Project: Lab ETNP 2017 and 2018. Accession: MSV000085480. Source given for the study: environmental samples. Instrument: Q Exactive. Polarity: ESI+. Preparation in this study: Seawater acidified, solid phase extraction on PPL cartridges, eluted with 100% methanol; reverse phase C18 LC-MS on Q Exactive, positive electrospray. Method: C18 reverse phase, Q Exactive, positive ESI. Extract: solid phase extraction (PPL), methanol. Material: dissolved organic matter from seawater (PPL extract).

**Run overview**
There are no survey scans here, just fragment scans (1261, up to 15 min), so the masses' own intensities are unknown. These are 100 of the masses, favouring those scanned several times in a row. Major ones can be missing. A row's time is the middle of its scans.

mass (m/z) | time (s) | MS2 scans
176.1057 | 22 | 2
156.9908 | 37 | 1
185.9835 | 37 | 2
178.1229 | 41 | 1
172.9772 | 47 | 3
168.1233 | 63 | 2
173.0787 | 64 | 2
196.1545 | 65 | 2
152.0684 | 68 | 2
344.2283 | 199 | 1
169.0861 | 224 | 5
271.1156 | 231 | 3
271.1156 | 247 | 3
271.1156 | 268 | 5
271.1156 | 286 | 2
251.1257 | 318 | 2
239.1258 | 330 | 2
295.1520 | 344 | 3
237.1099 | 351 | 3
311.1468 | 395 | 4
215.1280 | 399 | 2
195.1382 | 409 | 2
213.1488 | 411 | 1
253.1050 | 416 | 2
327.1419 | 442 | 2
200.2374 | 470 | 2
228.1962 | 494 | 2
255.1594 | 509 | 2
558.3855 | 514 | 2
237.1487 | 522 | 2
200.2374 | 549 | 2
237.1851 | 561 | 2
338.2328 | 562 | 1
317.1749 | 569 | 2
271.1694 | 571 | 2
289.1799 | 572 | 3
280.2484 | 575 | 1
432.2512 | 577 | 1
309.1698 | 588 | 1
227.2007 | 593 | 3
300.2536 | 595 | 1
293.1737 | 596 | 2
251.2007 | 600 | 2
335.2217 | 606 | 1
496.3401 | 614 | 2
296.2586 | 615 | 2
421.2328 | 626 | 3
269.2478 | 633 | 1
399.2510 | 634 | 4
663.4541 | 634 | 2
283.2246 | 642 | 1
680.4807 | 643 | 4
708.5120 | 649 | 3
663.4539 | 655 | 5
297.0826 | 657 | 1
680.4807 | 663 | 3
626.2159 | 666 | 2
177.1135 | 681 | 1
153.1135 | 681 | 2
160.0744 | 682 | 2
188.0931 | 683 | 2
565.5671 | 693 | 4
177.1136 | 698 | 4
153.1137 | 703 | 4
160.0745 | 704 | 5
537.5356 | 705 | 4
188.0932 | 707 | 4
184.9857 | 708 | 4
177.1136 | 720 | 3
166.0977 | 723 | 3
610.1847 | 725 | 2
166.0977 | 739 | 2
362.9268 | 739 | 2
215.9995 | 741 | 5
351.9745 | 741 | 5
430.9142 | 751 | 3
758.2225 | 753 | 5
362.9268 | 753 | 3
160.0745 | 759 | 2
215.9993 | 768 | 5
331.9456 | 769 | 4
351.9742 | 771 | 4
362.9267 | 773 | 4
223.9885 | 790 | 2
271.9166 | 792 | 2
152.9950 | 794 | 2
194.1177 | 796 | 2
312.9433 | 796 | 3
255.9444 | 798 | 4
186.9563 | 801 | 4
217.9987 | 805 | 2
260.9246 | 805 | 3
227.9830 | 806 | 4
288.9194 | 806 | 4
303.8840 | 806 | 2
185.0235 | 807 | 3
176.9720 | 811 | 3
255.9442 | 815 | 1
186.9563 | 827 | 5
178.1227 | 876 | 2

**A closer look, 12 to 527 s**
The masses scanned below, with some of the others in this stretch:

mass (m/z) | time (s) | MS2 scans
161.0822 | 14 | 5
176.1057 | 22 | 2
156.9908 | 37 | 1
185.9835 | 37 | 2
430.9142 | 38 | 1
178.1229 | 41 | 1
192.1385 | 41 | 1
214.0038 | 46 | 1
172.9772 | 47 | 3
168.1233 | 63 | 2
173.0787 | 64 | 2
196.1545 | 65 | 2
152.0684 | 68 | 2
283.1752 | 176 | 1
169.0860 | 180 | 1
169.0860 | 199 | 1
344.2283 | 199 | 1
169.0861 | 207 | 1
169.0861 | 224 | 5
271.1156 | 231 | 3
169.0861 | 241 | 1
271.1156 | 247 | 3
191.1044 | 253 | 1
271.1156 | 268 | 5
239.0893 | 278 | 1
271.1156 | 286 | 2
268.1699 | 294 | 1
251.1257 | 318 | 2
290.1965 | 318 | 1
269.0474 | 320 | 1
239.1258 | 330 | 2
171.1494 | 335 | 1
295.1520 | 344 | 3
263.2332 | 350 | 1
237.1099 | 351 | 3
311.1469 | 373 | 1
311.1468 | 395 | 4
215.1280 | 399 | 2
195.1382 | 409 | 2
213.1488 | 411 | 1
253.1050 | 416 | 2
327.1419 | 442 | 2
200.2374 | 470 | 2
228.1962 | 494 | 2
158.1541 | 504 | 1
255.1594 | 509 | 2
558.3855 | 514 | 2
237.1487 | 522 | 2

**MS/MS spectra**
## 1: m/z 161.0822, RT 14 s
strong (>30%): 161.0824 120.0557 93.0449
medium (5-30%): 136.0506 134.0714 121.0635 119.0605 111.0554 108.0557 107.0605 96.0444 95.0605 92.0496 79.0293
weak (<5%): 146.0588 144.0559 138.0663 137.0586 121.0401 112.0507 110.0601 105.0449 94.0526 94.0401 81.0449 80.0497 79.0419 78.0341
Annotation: The ion is C8H9N4+. Confidence 1.00.
Fragment ions:
  79.0293: C4H3N2+ loss of C4H6N2
  92.0496: C6H6N+ loss of C2H3N3
  93.0449: C5H5N2+ loss of C3H4N2
  95.0605: C5H7N2+ loss of C3H2N2
  105.0449: C6H5N2+ loss of C2H4N2
  107.0605: C6H7N2+ loss of C2H2N2
  108.0557: C5H6N3+ loss of C3H3N
  119.0605: C7H7N2+ loss of CH2N2
  120.0557: C6H6N3+ loss of C2H3N
  121.0635: C6H7N3+•
  134.0714: C7H8N3+ loss of HCN
  161.0824: C8H9N4+ precursor

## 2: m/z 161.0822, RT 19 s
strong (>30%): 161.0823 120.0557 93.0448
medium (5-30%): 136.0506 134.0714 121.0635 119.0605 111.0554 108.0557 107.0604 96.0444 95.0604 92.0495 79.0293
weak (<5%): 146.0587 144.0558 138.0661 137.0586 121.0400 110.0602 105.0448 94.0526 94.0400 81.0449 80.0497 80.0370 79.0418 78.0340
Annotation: The ion is C8H9N4+. Confidence 1.00.
Fragment ions:
  79.0293: C4H3N2+ loss of C4H6N2
  92.0495: C6H6N+ loss of C2H3N3
  93.0448: C5H5N2+ loss of C3H4N2
  94.0400: C4H4N3+ loss of C4H5N
  95.0604: C5H7N2+ loss of C3H2N2
  107.0604: C6H7N2+ loss of C2H2N2
  108.0557: C5H6N3+ loss of C3H3N
  119.0605: C7H7N2+ loss of CH2N2
  120.0557: C6H6N3+ loss of C2H3N
  121.0635: C6H7N3+•
  134.0714: C7H8N3+ loss of HCN
  161.0823: C8H9N4+ precursor

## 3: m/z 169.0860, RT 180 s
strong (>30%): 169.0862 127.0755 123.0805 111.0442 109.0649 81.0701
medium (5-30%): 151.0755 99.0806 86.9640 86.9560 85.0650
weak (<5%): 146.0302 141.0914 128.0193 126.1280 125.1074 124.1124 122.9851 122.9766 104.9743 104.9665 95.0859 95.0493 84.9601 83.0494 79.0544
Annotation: The ion is C9H13O3+. Confidence 1.00.
Fragment ions:
  79.0544: C6H7+ loss of C3H6O3
  81.0701: C6H9+ loss of C3H4O3
  85.0650: C5H9O+ loss of C4H4O2
  99.0806: C6H11O+ loss of C3H2O2
  109.0649: C7H9O+ loss of C2H4O2
  111.0442: C6H7O2+ loss of C3H6O
  123.0805: C8H11O+ loss of CH2O2
  127.0755: C7H11O2+ loss of C2H2O
  141.0914: C8H13O2+ loss of CO
  151.0755: C9H11O2+ loss of H2O
  169.0862: C9H13O3+ precursor
Structure candidates for C9H12O3 [M+H]+, most likely first:
  3-methyl-2-(3-oxobutyl)-2H-furan-5-one, CC(=O)CCC1OC(=O)C=C1C, p=18%
  Epoxyoxophorone, CC1(C)CC(=O)C2OC2(C)C1=O, p=4%
  2-(3-oxobutyl)cyclopentane-1,3-dione, CC(=O)CCC1C(=O)CCC1=O, p=3%
  CC(=O)CCC1=C(C)COC1=O (in silico), p=3%
  none of these, p=72%

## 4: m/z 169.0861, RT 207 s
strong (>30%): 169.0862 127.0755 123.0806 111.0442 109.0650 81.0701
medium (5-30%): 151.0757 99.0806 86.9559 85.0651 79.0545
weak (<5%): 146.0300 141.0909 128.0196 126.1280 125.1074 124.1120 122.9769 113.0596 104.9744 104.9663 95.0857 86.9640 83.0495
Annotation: C9H13O3+; most likely C9H12O3 as [M+H]+. No structure assigned. Confidence 0.95.
Fragment ions:
  79.0545: C6H7+ loss of C3H6O3
  81.0701: C6H9+ loss of C3H4O3
  85.0651: C5H9O+ loss of C4H4O2
  99.0806: C6H11O+ loss of C3H2O2
  109.0650: C7H9O+ loss of C2H4O2
  111.0442: C6H7O2+ loss of C3H6O
  123.0806: C8H11O+ loss of CH2O2
  127.0755: C7H11O2+ loss of C2H2O
  151.0757: C9H11O2+ loss of H2O
  169.0862: C9H13O3+ precursor
Structure candidates for C9H12O3 [M+H]+, most likely first:
  3-methyl-2-(3-oxobutyl)-2H-furan-5-one, CC(=O)CCC1OC(=O)C=C1C, p=40%
  3,5-dimethyl-5-(2-oxopropyl)furan-2-one, CC(=O)CC1(C)C=C(C)C(=O)O1, p=10%
  CC(=O)CCC1=C(C)COC1=O (in silico), p=5%
  none of these, p=45%

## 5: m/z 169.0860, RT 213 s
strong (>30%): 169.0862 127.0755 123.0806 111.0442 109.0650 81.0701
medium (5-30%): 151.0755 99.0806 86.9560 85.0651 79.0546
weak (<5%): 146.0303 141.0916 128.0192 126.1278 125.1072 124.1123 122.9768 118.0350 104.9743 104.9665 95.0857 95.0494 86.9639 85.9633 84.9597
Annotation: C9H13O3+; most likely C9H12O3 as [M+H]+. No structure assigned. Confidence 0.80.
Fragment ions:
  79.0546: C6H7+ loss of C3H6O3
  81.0701: C6H9+ loss of C3H4O3
  85.0651: C5H9O+ loss of C4H4O2
  99.0806: C6H11O+ loss of C3H2O2
  109.0650: C7H9O+ loss of C2H4O2
  111.0442: C6H7O2+ loss of C3H6O
  123.0806: C8H11O+ loss of CH2O2
  127.0755: C7H11O2+ loss of C2H2O
  151.0755: C9H11O2+ loss of H2O
  169.0862: C9H13O3+ precursor
Structure candidates for C9H12O3 [M+H]+, most likely first:
  3-methyl-2-(3-oxobutyl)-2H-furan-5-one, CC(=O)CCC1OC(=O)C=C1C, p=13%
  3,5-dimethyl-5-(2-oxopropyl)furan-2-one, CC(=O)CC1(C)C=C(C)C(=O)O1, p=5%
  CC(=O)CCC1=C(C)COC1=O (in silico), p=4%
  none of these, p=78%

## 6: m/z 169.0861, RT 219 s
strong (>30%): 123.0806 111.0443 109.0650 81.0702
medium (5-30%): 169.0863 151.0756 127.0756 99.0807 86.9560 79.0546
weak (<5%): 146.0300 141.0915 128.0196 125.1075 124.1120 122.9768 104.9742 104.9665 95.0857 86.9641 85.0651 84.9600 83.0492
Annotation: C9H13O3+; most likely C9H12O3 as [M+H]+. No structure assigned. Confidence 0.82.
Fragment ions:
  79.0546: C6H7+ loss of C3H6O3
  81.0702: C6H9+ loss of C3H4O3
  99.0807: C6H11O+ loss of C3H2O2
  109.0650: C7H9O+ loss of C2H4O2
  111.0443: C6H7O2+ loss of C3H6O
  123.0806: C8H11O+ loss of CH2O2
  127.0756: C7H11O2+ loss of C2H2O
  151.0756: C9H11O2+ loss of H2O
  169.0863: C9H13O3+ precursor
Structure candidates for C9H12O3 [M+H]+, most likely first:
  3-methyl-2-(3-oxobutyl)-2H-furan-5-one, CC(=O)CCC1OC(=O)C=C1C, p=27%
  3,5-dimethyl-5-(2-oxopropyl)furan-2-one, CC(=O)CC1(C)C=C(C)C(=O)O1, p=14%
  CC(=O)CCC1=C(C)COC1=O (in silico), p=5%
  none of these, p=54%

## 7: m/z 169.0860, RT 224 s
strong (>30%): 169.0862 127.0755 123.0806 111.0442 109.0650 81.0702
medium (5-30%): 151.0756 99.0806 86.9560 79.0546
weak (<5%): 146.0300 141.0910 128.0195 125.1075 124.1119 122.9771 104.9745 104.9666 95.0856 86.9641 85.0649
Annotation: C9H13O3+; most likely C9H12O3 as [M+H]+. No structure assigned. Confidence 0.81.
Fragment ions:
  79.0546: C6H7+ loss of C3H6O3
  81.0702: C6H9+ loss of C3H4O3
  85.0649: C5H9O+ loss of C4H4O2
  99.0806: C6H11O+ loss of C3H2O2
  109.0650: C7H9O+ loss of C2H4O2
  111.0442: C6H7O2+ loss of C3H6O
  123.0806: C8H11O+ loss of CH2O2
  127.0755: C7H11O2+ loss of C2H2O
  151.0756: C9H11O2+ loss of H2O
  169.0862: C9H13O3+ precursor
Structure candidates for C9H12O3 [M+H]+, most likely first:
  3-methyl-2-(3-oxobutyl)-2H-furan-5-one, CC(=O)CCC1OC(=O)C=C1C, p=13%
  3,5-dimethyl-5-(2-oxopropyl)furan-2-one, CC(=O)CC1(C)C=C(C)C(=O)O1, p=5%
  CC(=O)CCC1=C(C)COC1=O (in silico), p=4%
  none of these, p=78%

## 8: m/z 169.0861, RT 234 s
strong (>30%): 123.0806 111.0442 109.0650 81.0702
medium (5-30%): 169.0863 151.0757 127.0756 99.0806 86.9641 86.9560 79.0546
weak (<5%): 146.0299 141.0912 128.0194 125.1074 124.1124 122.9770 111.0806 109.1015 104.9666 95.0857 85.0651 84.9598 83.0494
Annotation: C9H13O3+; most likely C9H12O3 as [M+H]+. No structure assigned. Confidence 0.82.
Fragment ions:
  79.0546: C6H7+ loss of C3H6O3
  81.0702: C6H9+ loss of C3H4O3
  85.0651: C5H9O+ loss of C4H4O2
  99.0806: C6H11O+ loss of C3H2O2
  109.0650: C7H9O+ loss of C2H4O2
  111.0442: C6H7O2+ loss of C3H6O
  123.0806: C8H11O+ loss of CH2O2
  127.0756: C7H11O2+ loss of C2H2O
  151.0757: C9H11O2+ loss of H2O
  169.0863: C9H13O3+ precursor
Structure candidates for C9H12O3 [M+H]+, most likely first:
  3-methyl-2-(3-oxobutyl)-2H-furan-5-one, CC(=O)CCC1OC(=O)C=C1C, p=27%
  3,5-dimethyl-5-(2-oxopropyl)furan-2-one, CC(=O)CC1(C)C=C(C)C(=O)O1, p=14%
  CC(=O)CCC1=C(C)COC1=O (in silico), p=5%
  none of these, p=54%

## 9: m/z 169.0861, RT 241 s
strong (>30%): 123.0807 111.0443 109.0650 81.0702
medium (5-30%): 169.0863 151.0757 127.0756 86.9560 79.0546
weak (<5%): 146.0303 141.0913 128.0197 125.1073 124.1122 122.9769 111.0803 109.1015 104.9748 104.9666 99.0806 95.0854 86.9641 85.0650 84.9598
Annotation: C9H13O3+; most likely C9H12O3 as [M+H]+. No structure assigned. Confidence 0.82.
Fragment ions:
  79.0546: C6H7+ loss of C3H6O3
  81.0702: C6H9+ loss of C3H4O3
  99.0806: C6H11O+ loss of C3H2O2
  109.0650: C7H9O+ loss of C2H4O2
  111.0443: C6H7O2+ loss of C3H6O
  123.0807: C8H11O+ loss of CH2O2
  127.0756: C7H11O2+ loss of C2H2O
  151.0757: C9H11O2+ loss of H2O
  169.0863: C9H13O3+ precursor
Structure candidates for C9H12O3 [M+H]+, most likely first:
  3-methyl-2-(3-oxobutyl)-2H-furan-5-one, CC(=O)CCC1OC(=O)C=C1C, p=27%
  3,5-dimethyl-5-(2-oxopropyl)furan-2-one, CC(=O)CC1(C)C=C(C)C(=O)O1, p=14%
  CC(=O)CCC1=C(C)COC1=O (in silico), p=5%
  none of these, p=54%

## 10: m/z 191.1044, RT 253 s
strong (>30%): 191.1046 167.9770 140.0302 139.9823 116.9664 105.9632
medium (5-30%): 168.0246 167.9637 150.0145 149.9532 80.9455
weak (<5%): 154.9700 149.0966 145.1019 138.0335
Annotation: Reads as inorganic or metal-containing ion. This scan alone may not settle the call. Confidence 0.78.

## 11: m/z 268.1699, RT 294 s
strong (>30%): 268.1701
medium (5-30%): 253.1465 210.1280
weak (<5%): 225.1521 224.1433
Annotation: C18H22NO+; most likely C18H21NO as [M+H]+. No structure assigned. Confidence 0.86.
Fragment ions:
  210.1280: C15H16N+ loss of C3H6O
  224.1433: C16H18N+ loss of C2H4O
  225.1521: C16H19N+•
  253.1465: C17H19NO+•
  268.1701: C18H22NO+ precursor
Structure candidates for C18H21NO [M+H]+, most likely first:
  4-[3-[3-(dimethylamino)phenyl]phenyl]butan-2-one, CC(=O)CCc1cccc(-c2cccc(N(C)C)c2)c1, p=7%
  4-(dibenzylamino)butan-2-one, CC(=O)CCN(Cc1ccccc1)Cc1ccccc1, p=4%
  none of these, p=89%

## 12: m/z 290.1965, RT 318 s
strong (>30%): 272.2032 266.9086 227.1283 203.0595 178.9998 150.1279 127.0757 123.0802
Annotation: Ion formula probably C14H28NO5+. Confidence 0.68.
Fragment ions:
  123.0802: C8H11O+
  127.0757: C7H11O2+ loss of C7H17NO3
  150.1279: C10H16N+
  227.1283: C12H19O4+

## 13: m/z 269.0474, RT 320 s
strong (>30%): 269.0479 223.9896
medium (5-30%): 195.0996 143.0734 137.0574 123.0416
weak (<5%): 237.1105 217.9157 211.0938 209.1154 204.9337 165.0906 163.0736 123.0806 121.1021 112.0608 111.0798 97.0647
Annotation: Ranked ion formulas (unconfirmed): C15H10ClN2O+ 0.10. Neutral losses: C2H7N to 223.9896.

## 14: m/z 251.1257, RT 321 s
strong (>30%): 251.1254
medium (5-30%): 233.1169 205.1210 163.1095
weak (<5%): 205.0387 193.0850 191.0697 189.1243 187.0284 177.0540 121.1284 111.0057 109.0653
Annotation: C12H20NaO4+; most likely C12H20O4 as [M+Na]+. No structure assigned. Confidence 0.98.
Fragment ions:
  109.0653: C7H9O+ loss of C5H11NaO3
  111.0057: C3H4NaO3+ loss of C9H16O
  163.1095: C9H16NaO+ loss of C3H4O3
  189.1243: C11H18NaO+ loss of CH2O3
  205.1210: C11H18NaO2+ loss of CH2O2
  251.1254: C12H20NaO4+ precursor

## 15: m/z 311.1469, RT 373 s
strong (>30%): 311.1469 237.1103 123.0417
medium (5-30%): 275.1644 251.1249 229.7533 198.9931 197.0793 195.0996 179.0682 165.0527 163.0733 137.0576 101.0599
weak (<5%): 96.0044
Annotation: C14H24NaO6+; most likely C14H24O6 as [M+Na]+. No structure assigned. Confidence 0.94.
Fragment ions:
  101.0599: C5H9O2+
  123.0417: C5H8NaO2+ loss of C9H16O4
  137.0576: C6H10NaO2+ loss of C8H14O4
  163.0733: C8H12NaO2+ loss of C6H12O4
  165.0527: C7H10NaO3+ loss of C7H14O3
  179.0682: C8H12NaO3+ loss of C6H12O3
  195.0996: C9H16NaO3+ loss of C5H8O3
  197.0793: C8H14NaO4+ loss of C6H10O2
  237.1103: C11H18NaO4+ loss of C3H6O2
  251.1249: C12H20NaO4+ loss of C2H4O2
  311.1469: C14H24NaO6+ precursor

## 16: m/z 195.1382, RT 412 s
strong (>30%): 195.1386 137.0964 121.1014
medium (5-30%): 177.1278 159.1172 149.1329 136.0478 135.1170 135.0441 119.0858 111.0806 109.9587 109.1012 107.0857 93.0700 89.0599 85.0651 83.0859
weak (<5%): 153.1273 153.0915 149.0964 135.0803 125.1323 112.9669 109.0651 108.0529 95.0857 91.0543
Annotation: The ion is C12H19O2+. Confidence 1.00.
Fragment ions:
  83.0859: C6H11+ loss of C6H8O2
  85.0651: C5H9O+ loss of C7H10O
  93.0700: C7H9+ loss of C5H10O2
  107.0857: C8H11+ loss of C4H8O2
  109.1012: C8H13+ loss of C4H6O2
  111.0806: C7H11O+ loss of C5H8O
  119.0858: C9H11+ loss of C3H8O2
  121.1014: C9H13+ loss of C3H6O2
  135.1170: C10H15+ loss of C2H4O2
  137.0964: C9H13O+ loss of C3H6O
  149.1329: C11H17+ loss of CH2O2
  153.1273: C10H17O+ loss of C2H2O
  159.1172: C12H15+ loss of 2 H2O
  177.1278: C12H17O+ loss of H2O
  195.1386: C12H19O2+ precursor

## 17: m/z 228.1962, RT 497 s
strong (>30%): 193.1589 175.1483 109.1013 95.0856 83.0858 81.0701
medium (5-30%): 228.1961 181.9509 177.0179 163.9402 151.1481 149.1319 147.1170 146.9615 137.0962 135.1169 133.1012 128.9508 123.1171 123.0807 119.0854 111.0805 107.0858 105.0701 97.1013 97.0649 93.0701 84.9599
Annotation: The ion is C13H26NO2+. Confidence 1.00.
Fragment ions:
  81.0701: C6H9+ loss of C7H17NO2
  83.0858: C6H11+ loss of C7H15NO2
  93.0701: C7H9+
  95.0856: C7H11+ loss of C6H15NO2
  97.0649: C6H9O+ loss of C7H17NO
  97.1013: C7H13+ loss of C6H13NO2
  105.0701: C8H9+
  107.0858: C8H11+
  109.1013: C8H13+ loss of C5H13NO2
  111.0805: C7H11O+ loss of C6H15NO
  119.0854: C9H11+
  123.0807: C8H11O+
  123.1171: C9H15+ loss of C4H11NO2
  133.1012: C10H13+
  135.1169: C10H15+
  147.1170: C11H15+
  149.1319: C11H17+
  151.1481: C11H19+ loss of C2H7NO2
  175.1483: C13H19+ loss of 2 H2O + NH3
  193.1589: C13H21O+ loss of H2O + NH3
  228.1961: C13H26NO2+ precursor

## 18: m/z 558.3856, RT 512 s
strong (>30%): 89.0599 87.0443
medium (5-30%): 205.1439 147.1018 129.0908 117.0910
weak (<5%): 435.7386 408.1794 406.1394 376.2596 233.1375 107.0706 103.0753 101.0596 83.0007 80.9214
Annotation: C26H56NO11+; most likely C26H52O11 as [M+NH4]+. No structure assigned. Confidence 0.98.
Fragment ions:
  87.0443: C4H7O2+
  89.0599: C4H9O2+
  117.0910: C6H13O2+
  129.0908: C7H13O2+
  147.1018: C7H15O3+
  205.1439: C10H21O4+

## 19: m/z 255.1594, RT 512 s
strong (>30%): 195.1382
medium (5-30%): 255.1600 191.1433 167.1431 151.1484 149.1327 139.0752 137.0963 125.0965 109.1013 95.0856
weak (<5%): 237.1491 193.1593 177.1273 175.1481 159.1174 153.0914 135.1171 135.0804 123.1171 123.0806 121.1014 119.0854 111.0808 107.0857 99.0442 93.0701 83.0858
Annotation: The ion is C14H23O4+. Confidence 0.99.
Fragment ions:
  95.0856: C7H11+ loss of C7H12O4
  107.0857: C8H11+ loss of C6H12O4
  109.1013: C8H13+ loss of C6H10O4
  123.0806: C8H11O+ loss of C6H12O3
  125.0965: C8H13O+ loss of C6H10O3
  135.0804: C9H11O+ loss of C5H12O3
  137.0963: C9H13O+ loss of C5H10O3
  139.0752: C8H11O2+ loss of C6H12O2
  149.1327: C11H17+ loss of C3H6O4
  151.1484: C11H19+ loss of C3H4O4
  167.1431: C11H19O+ loss of C3H4O3
  191.1433: C13H19O+ loss of CH2O2 + H2O
  195.1382: C12H19O2+ loss of C2H4O2
  255.1600: C14H23O4+ precursor

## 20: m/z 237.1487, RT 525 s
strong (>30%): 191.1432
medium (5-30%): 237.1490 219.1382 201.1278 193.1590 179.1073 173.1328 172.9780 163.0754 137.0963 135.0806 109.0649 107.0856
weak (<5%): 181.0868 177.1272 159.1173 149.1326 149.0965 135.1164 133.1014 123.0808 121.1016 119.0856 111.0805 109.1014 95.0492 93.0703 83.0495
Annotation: C14H21O3+; most likely C14H20O3 as [M+H]+. No structure assigned. Confidence 0.98.
Fragment ions:
  83.0495: C5H7O+ loss of C9H14O2
  107.0856: C8H11+ loss of C6H10O3
  109.0649: C7H9O+ loss of C7H12O2
  135.0806: C9H11O+ loss of C5H10O2
  137.0963: C9H13O+ loss of C5H8O2
  159.1173: C12H15+ loss of C2H6O3
  163.0754: C10H11O2+ loss of C4H10O
  173.1328: C13H17+ loss of CH2O2 + H2O
  179.1073: C11H15O2+ loss of C3H6O
  191.1432: C13H19O+ loss of CH2O2
  193.1590: C13H21O+ loss of CO2
  201.1278: C14H17O+ loss of 2 H2O
  219.1382: C14H19O2+ loss of H2O
  237.1490: C14H21O3+ precursor

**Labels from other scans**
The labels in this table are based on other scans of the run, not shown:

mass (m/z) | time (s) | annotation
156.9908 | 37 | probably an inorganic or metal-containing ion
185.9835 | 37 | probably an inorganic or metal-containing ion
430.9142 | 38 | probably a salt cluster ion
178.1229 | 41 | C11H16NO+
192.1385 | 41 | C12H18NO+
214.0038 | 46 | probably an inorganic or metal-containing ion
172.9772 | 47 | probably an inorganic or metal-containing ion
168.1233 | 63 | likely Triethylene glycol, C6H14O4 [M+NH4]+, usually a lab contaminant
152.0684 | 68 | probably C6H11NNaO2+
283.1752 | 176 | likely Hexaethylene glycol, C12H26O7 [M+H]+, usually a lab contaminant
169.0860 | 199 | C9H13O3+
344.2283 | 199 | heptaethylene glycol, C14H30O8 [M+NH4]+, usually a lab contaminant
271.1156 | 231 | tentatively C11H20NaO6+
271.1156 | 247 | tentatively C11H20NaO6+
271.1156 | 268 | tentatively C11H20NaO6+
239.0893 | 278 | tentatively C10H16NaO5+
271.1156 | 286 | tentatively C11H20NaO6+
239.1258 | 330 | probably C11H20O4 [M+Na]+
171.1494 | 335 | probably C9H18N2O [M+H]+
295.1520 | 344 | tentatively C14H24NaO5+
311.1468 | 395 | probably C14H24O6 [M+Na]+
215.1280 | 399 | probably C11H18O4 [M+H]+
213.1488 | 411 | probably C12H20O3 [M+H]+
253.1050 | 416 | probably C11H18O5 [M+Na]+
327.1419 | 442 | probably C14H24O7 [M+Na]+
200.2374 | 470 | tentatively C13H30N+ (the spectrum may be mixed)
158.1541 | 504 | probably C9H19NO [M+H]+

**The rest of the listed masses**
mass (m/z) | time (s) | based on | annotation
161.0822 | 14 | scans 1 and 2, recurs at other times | C8H9N4+ (perhaps background, or a peak's tail)
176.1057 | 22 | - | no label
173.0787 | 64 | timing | probably [M+Na]+ of the molecule that gives 168.1233 (likely Triethylene glycol), usually a lab contaminant
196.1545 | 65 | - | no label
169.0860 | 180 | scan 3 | C9H13O3+
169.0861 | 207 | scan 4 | probably C9H12O3 [M+H]+
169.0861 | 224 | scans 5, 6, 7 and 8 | probably C9H12O3 [M+H]+
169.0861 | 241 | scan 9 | probably C9H12O3 [M+H]+
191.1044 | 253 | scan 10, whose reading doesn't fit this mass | no label
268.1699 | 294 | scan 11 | probably C18H21NO [M+H]+
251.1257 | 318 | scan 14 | probably C12H20O4 [M+Na]+
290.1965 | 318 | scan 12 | tentatively C14H28NO5+
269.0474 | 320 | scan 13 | no label
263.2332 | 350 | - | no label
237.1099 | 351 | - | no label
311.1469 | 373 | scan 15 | probably C14H24O6 [M+Na]+
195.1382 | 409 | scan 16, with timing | probably [M+H-H2O]+ of the molecule that gives 213.1488 (C12H20O3)
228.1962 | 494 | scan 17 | C13H26NO2+
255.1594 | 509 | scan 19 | C14H23O4+
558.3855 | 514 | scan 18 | probably C26H52O11 [M+NH4]+
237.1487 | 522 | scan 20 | probably C14H20O3 [M+H]+

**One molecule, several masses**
- At 63 s, 2 masses probably come from one molecule, likely Triethylene glycol (C6H14O4), usually a lab contaminant: 168.1233 [M+NH4]+ and 173.0787 [M+Na]+.
- At 411 s, 2 masses probably come from one molecule, C12H20O3: 213.1488 [M+H]+ and 195.1382 [M+H-H2O]+.